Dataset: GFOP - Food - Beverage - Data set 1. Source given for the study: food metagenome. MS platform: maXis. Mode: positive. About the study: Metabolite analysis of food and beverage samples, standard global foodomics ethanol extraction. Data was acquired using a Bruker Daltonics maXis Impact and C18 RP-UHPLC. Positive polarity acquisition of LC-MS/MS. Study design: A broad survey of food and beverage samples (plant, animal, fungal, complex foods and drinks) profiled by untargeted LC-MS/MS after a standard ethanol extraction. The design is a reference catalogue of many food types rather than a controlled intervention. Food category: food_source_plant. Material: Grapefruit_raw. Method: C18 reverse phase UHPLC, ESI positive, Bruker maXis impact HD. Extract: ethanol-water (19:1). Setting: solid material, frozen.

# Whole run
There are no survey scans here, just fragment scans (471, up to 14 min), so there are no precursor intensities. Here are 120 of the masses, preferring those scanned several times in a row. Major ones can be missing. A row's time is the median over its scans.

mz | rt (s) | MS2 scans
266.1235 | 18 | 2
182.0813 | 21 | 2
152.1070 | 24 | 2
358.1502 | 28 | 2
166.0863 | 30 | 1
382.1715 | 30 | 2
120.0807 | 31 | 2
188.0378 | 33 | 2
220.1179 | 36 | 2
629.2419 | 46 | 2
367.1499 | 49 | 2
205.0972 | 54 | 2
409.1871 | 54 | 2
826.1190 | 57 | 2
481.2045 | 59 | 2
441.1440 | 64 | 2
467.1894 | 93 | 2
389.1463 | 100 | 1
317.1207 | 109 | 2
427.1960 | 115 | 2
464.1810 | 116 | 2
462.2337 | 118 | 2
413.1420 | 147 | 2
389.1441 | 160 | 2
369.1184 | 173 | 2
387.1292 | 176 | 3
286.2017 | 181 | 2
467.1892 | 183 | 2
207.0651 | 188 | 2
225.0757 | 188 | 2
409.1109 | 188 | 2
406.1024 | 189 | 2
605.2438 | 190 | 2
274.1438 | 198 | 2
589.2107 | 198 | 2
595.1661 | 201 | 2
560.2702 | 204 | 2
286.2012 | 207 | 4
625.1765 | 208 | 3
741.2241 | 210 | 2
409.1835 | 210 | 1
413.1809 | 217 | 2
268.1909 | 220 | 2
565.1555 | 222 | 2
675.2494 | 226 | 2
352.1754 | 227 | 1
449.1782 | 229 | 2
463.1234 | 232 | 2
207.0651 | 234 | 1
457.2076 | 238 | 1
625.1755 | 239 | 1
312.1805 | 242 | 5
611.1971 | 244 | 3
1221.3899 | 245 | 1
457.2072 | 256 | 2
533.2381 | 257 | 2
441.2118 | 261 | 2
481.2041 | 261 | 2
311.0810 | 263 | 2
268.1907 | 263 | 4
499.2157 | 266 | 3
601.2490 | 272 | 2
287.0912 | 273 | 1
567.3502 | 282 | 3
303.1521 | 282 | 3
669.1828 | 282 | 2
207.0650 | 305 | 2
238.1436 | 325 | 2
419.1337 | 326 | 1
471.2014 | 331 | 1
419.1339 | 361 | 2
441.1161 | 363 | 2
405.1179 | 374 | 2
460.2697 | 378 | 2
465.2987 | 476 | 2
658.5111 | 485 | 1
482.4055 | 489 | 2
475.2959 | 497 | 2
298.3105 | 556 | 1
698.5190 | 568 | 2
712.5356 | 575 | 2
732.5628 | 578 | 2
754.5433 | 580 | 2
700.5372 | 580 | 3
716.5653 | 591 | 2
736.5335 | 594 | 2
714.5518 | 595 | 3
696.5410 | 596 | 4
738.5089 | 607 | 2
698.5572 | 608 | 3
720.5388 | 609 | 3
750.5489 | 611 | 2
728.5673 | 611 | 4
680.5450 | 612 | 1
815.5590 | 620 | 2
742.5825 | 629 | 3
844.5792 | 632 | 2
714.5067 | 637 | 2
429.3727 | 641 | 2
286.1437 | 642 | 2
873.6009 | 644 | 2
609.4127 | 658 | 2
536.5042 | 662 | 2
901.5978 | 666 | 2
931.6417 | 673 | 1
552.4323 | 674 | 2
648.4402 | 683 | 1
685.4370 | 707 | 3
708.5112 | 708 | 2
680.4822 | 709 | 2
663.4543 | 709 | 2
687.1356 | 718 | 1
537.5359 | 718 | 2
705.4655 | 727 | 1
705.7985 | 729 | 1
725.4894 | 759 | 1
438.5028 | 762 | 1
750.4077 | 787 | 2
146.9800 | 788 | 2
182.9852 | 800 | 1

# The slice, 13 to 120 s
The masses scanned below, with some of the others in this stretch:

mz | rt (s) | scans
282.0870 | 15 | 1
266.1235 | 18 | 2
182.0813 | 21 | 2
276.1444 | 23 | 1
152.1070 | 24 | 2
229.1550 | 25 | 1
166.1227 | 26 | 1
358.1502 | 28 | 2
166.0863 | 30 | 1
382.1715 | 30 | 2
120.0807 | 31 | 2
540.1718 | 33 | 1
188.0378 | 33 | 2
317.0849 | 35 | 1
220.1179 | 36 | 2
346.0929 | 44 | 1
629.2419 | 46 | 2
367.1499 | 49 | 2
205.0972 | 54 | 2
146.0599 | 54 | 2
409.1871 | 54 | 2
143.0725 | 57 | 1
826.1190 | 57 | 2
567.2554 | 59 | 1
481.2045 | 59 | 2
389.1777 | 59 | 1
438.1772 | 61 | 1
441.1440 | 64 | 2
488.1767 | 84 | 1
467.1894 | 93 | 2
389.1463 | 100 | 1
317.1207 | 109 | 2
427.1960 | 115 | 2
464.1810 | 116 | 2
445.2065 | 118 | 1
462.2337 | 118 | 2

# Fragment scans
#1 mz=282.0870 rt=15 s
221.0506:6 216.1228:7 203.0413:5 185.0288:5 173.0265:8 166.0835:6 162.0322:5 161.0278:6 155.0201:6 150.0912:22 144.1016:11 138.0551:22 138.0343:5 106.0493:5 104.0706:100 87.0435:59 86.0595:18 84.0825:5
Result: Fragments with one fitting formula: 150.0912 C9H12NO+, 138.0551 C7H8NO2+, 104.0706 C4H10NO2+, 87.0435 C4H7O2+, 86.0595 C4H8NO+. Candidate ion formulas, none certain: C15H12N3O3+ 0.70. If right, neutral C15H11N3O3, [M+H]+. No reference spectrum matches.

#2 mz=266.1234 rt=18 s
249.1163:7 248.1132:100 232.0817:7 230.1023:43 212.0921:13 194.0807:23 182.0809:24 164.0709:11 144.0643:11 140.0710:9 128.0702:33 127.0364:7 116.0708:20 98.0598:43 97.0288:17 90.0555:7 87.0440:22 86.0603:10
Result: Level 3: related to the [M+H]+ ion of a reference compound, O=CC(NCC(O)C(O)CO)C(O)C(O)C(O)CO, with -H2O (-18.0106 Da). That gives C10H20NO7+. The link is tentative.

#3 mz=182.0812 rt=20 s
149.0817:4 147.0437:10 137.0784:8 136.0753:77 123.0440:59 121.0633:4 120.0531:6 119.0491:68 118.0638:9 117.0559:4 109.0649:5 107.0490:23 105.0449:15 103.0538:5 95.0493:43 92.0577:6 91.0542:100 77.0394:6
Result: C9H11NO3, seen as [M+H]+. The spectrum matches Tyrosine, c1cc(CC(N)C(=O)O)ccc1O (MSI level 2).

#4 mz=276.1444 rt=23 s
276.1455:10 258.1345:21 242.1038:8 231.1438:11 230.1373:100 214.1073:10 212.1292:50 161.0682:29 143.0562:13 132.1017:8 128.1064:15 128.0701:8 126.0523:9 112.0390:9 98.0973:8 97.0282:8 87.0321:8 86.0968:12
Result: Neutral losses: H2O to 258.1345, CH2O2 + H2O to 212.1292. Ion formula C12H22NO6+; adduct and structure open. This scan alone may not settle the call.

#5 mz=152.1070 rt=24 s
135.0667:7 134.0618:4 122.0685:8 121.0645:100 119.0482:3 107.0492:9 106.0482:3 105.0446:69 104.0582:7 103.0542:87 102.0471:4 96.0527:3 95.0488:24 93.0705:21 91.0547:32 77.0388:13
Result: N-Methyltyramine, C9H13NO, [M+H]+, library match (level 2). SMILES CNCCc1ccc(O)cc1

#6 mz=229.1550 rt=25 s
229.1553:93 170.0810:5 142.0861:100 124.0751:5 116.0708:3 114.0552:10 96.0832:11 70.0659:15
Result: [M]+ of C11H21N2O3; best candidate, uncertain: Tmap, CC(C(=O)N1CCCC1C(=O)[O-])[N+](C)(C)C.
Chance of each structure: 0.68 Tmap, CC(C(=O)N1CCCC1C(=O)[O-])[N+](C)(C)C as [M]+; 0.03 C[N+](C)(C)CCC(=O)N1CCCC1C(=O)O as [M]+ (in silico); 0.29 none of these

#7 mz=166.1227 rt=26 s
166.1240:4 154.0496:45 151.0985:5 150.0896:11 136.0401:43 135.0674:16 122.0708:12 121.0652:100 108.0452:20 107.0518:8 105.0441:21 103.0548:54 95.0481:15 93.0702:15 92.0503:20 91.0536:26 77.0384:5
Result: Ion formula C10H16NO+; adduct and structure open.

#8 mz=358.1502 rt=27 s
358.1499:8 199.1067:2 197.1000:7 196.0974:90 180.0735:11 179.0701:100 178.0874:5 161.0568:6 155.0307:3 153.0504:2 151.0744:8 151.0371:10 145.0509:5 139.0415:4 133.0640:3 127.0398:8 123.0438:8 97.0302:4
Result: Neutral losses: C6H10O5 to 196.0974. Ion C16H24NO8+, likely [M+H]+ of C16H23NO8; structure open. This scan alone may not settle the call.

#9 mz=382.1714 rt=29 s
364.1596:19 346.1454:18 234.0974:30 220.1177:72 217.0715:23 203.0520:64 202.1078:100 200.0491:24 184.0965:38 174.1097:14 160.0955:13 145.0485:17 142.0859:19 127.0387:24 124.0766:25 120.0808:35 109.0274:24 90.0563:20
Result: Ion C15H28NO10+, likely [M+H]+ of C15H27NO10; structure open.

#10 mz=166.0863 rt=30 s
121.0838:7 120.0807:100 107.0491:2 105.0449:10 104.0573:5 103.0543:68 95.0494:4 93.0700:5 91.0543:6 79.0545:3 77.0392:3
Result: C9H11NO2, seen as [M+H]+. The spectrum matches Phenylalanine, NC(Cc1ccccc1)C(=O)O (MSI level 2).

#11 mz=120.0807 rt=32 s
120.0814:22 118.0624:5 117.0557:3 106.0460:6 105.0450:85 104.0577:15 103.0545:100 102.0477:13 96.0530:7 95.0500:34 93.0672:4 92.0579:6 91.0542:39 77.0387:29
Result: Neutral losses: NH3 to 103.0545. Ion formula C8H10N+; adduct and structure open. This scan alone may not settle the call.

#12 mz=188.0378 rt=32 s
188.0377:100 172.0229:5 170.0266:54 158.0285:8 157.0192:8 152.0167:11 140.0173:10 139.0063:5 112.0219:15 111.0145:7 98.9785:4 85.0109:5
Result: Ion C7H10NO3S+, likely [M+H]+ of C7H9NO3S; structure open.
Chance of each structure for C7H9NO3S [M+H]+: 0.18 5-(2-hydroxyethyl)-4-methyl-1,3-thiazole-2-carboxylic acid, Cc1nc(C(=O)O)sc1CCO; 0.03 Nc1sc(CCO)cc1C(=O)O (in silico); 0.79 none of these

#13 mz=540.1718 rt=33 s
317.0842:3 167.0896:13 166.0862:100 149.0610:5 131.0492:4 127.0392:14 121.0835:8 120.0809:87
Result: Fragments with one fitting formula: 127.0392 C6H7O3+, 120.0809 C8H10N+. Often a marker: 120.0809 (phenylalanine immonium); isomers are possible. No confident formula. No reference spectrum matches.

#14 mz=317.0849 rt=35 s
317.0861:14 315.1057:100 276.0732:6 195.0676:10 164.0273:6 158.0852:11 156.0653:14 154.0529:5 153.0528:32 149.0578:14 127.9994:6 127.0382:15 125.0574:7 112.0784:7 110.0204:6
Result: Best ion formula, uncertain: C11H18NaO9+. This scan alone may not settle the call. Some main peaks are unassigned, so the spectrum may be mixed.

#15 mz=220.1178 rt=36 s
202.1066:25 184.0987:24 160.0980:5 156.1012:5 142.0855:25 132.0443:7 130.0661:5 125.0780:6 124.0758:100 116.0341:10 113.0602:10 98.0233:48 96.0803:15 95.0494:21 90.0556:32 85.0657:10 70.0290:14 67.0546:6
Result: Tentative: pantothenic acid (C9H17NO5, [M+H]+), N(CCC(=O)O)C(=O)C(O)C(C)(C)CO, or a close isomer.

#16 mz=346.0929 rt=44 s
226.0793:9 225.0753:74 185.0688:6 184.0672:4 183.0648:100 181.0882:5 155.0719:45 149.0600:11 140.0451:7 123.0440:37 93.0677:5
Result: Fragments with one fitting formula: 140.0451 C5H6N3O2+, 123.0440 C7H7O2+. No confident formula. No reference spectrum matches.

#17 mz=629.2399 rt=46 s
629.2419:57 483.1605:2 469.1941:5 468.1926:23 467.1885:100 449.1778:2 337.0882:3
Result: Ion C27H42NaO15+, likely [M+Na]+ of C27H42O15; structure open.

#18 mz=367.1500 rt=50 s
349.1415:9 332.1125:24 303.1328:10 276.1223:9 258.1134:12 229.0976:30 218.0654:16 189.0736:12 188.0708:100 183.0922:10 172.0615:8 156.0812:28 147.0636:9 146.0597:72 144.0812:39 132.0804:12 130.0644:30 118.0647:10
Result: Level 3: C17H22N2O7 | [M+H]+ | 1-beta-D-Glucopyranosyl-L-tryptophan or isomer | OC1C(O)C(O)C(CO)OC1n1cc(CC(N)C(=O)O)c2ccccc21

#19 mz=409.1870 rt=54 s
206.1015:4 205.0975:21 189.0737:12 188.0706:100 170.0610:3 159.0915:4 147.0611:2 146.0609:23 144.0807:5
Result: Ion formula C22H25N4O4+; adduct and structure open.

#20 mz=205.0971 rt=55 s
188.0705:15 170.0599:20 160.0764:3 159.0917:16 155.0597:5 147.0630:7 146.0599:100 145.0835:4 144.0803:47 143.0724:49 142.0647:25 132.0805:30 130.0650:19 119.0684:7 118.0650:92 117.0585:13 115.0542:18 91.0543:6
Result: [M+H]+ of Tryptophan (C11H12N2O2); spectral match. NC(Cc1c[nH]c2ccccc12)C(=O)O

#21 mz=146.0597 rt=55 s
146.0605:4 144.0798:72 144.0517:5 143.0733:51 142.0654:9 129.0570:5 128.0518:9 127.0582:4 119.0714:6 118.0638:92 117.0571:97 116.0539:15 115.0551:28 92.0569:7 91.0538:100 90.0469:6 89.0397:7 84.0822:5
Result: Neutral losses: CO to 118.0638. Ion formula C9H8NO+; adduct and structure open. This scan alone may not settle the call.

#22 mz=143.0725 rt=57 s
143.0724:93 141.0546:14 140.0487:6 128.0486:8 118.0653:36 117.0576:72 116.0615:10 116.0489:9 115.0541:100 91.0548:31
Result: Neutral losses: HCN to 116.0615. Fragments with one fitting formula: 116.0489 C8H6N+, 115.0541 C9H7+, 91.0548 C7H7+. Often a marker: 91.0548 (benzyl or tropylium); isomers are possible. No confident formula. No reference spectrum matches.

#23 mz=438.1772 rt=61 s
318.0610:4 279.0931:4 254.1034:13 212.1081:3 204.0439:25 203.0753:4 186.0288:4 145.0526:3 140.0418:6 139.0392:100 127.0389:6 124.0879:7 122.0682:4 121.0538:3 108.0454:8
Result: Fragments with one fitting formula: 139.0392 C7H7O3+, 127.0389 C6H7O3+. No confident formula. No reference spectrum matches.

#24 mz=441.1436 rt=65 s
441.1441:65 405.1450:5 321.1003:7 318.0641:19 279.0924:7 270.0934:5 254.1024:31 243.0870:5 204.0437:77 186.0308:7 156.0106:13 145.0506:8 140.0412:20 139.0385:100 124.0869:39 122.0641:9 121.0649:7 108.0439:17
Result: Likely Cc1cc(C)nc(NS(=O)(=O)c2ccc(NC3OC(CO)C(O)C(O)C3O)cc2)n1 (C18H24N4O7S, [M+H]+).
Chance of each structure for C18H24N4O7S [M+H]+: 0.72 Cc1cc(C)nc(NS(=O)(=O)c2ccc(NC3OC(CO)C(O)C(O)C3O)cc2)n1; 0.28 none of these

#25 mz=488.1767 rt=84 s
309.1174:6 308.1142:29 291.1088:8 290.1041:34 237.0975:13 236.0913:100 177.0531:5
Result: Neutral losses: C6H12O6 to 308.1142. Ion C21H30NO12+, likely [M+H]+ of C21H29NO12; structure open.

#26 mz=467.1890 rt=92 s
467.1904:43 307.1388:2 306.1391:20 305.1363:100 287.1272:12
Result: Ion C21H32NaO10+, likely [M+Na]+ of C21H32O10; structure open.

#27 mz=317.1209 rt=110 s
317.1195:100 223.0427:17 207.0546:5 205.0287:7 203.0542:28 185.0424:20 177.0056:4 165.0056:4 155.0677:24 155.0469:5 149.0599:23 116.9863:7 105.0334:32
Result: Ion C12H22NaO8+, likely [M+Na]+ of C12H22O8; structure open.

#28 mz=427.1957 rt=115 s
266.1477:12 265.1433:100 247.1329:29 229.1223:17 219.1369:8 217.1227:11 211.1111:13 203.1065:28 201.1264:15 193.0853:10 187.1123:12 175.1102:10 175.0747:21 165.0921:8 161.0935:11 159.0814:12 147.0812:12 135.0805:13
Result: Ion C21H31O9+, likely [M+H]+ of C21H30O9; structure open.

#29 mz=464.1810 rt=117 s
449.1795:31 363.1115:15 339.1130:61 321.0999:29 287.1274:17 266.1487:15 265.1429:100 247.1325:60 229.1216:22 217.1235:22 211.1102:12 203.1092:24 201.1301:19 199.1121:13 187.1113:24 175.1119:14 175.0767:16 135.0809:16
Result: Fragments with one fitting formula: 135.0809 C9H11O+. No confident formula. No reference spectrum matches.

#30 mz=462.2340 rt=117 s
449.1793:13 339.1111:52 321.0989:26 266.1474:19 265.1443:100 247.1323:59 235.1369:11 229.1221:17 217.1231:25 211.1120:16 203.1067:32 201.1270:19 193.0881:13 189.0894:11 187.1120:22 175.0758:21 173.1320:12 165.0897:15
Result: Ion C21H36NO10+, likely [M+NH4]+ of C21H32O10; structure open.

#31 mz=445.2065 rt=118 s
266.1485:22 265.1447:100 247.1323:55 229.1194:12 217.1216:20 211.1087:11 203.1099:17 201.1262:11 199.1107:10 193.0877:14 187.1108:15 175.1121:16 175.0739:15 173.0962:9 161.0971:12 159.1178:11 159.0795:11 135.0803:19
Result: Elutes with scan 30, and the two masses fit one molecule, C21H32O10, as [M+NH4]+ there and [M+H]+ here. The ion is then C21H33O10+.

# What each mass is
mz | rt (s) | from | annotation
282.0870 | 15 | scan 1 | unlabelled
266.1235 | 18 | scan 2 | C10H20NO7+
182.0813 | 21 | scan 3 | putatively Tyrosine, C9H11NO3 [M+H]+
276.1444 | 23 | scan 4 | probably C12H22NO6+
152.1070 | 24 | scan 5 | putatively N-Methyltyramine, C9H13NO [M+H]+
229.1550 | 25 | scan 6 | tentatively Tmap, C11H21N2O3 [M]+
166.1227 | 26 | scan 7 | C10H16NO+
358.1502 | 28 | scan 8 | probably C16H23NO8 [M+H]+
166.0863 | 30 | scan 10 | putatively Phenylalanine, C9H11NO2 [M+H]+
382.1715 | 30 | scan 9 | probably C15H27NO10 [M+H]+
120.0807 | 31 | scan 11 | probably C8H10N+
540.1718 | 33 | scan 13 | unlabelled
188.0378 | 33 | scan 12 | probably C7H9NO3S [M+H]+
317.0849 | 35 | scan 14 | tentatively C11H18NaO9+ (the spectrum may be mixed)
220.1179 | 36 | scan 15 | tentatively pantothenic acid or an isomer, C9H17NO5 [M+H]+
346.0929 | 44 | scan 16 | unlabelled
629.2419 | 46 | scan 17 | probably C27H42O15 [M+Na]+
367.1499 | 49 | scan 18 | tentatively 1-beta-D-Glucopyranosyl-L-tryptophan or an isomer, C17H22N2O7 [M+H]+
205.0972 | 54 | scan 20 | putatively Tryptophan, C11H12N2O2 [M+H]+
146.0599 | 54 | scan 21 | probably C9H8NO+
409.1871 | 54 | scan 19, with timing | probably [2M+H]+ of the molecule that gives 205.0972 (putatively Tryptophan)
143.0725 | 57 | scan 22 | unlabelled
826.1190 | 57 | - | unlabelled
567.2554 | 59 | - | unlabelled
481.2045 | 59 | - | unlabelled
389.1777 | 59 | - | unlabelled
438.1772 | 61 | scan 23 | unlabelled
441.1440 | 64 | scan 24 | likely Cc1cc(C)nc(NS(=O)(=O)c2ccc(NC3OC(CO)C(O)C(O)C3O)cc2)n1, C18H24N4O7S [M+H]+
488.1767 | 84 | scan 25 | probably C21H29NO12 [M+H]+
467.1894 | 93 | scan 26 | probably C21H32O10 [M+Na]+
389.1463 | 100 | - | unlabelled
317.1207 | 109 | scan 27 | probably C12H22O8 [M+Na]+
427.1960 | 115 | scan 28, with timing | probably [M+H-H2O]+ of the molecule that gives 462.2337 (C21H32O10)
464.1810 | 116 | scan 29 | unlabelled
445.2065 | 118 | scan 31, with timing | probably [M+H]+ of the molecule that gives 462.2337 (C21H32O10)
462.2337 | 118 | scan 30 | probably C21H32O10 [M+NH4]+

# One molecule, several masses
- At 54 s, 2 masses probably come from one molecule, putatively Tryptophan (C11H12N2O2): 205.0972 [M+H]+ and 409.1871 [2M+H]+.
- At 118 s, 3 masses probably come from one molecule, C21H32O10: 462.2337 [M+NH4]+, 445.2065 [M+H]+ and 427.1960 [M+H-H2O]+.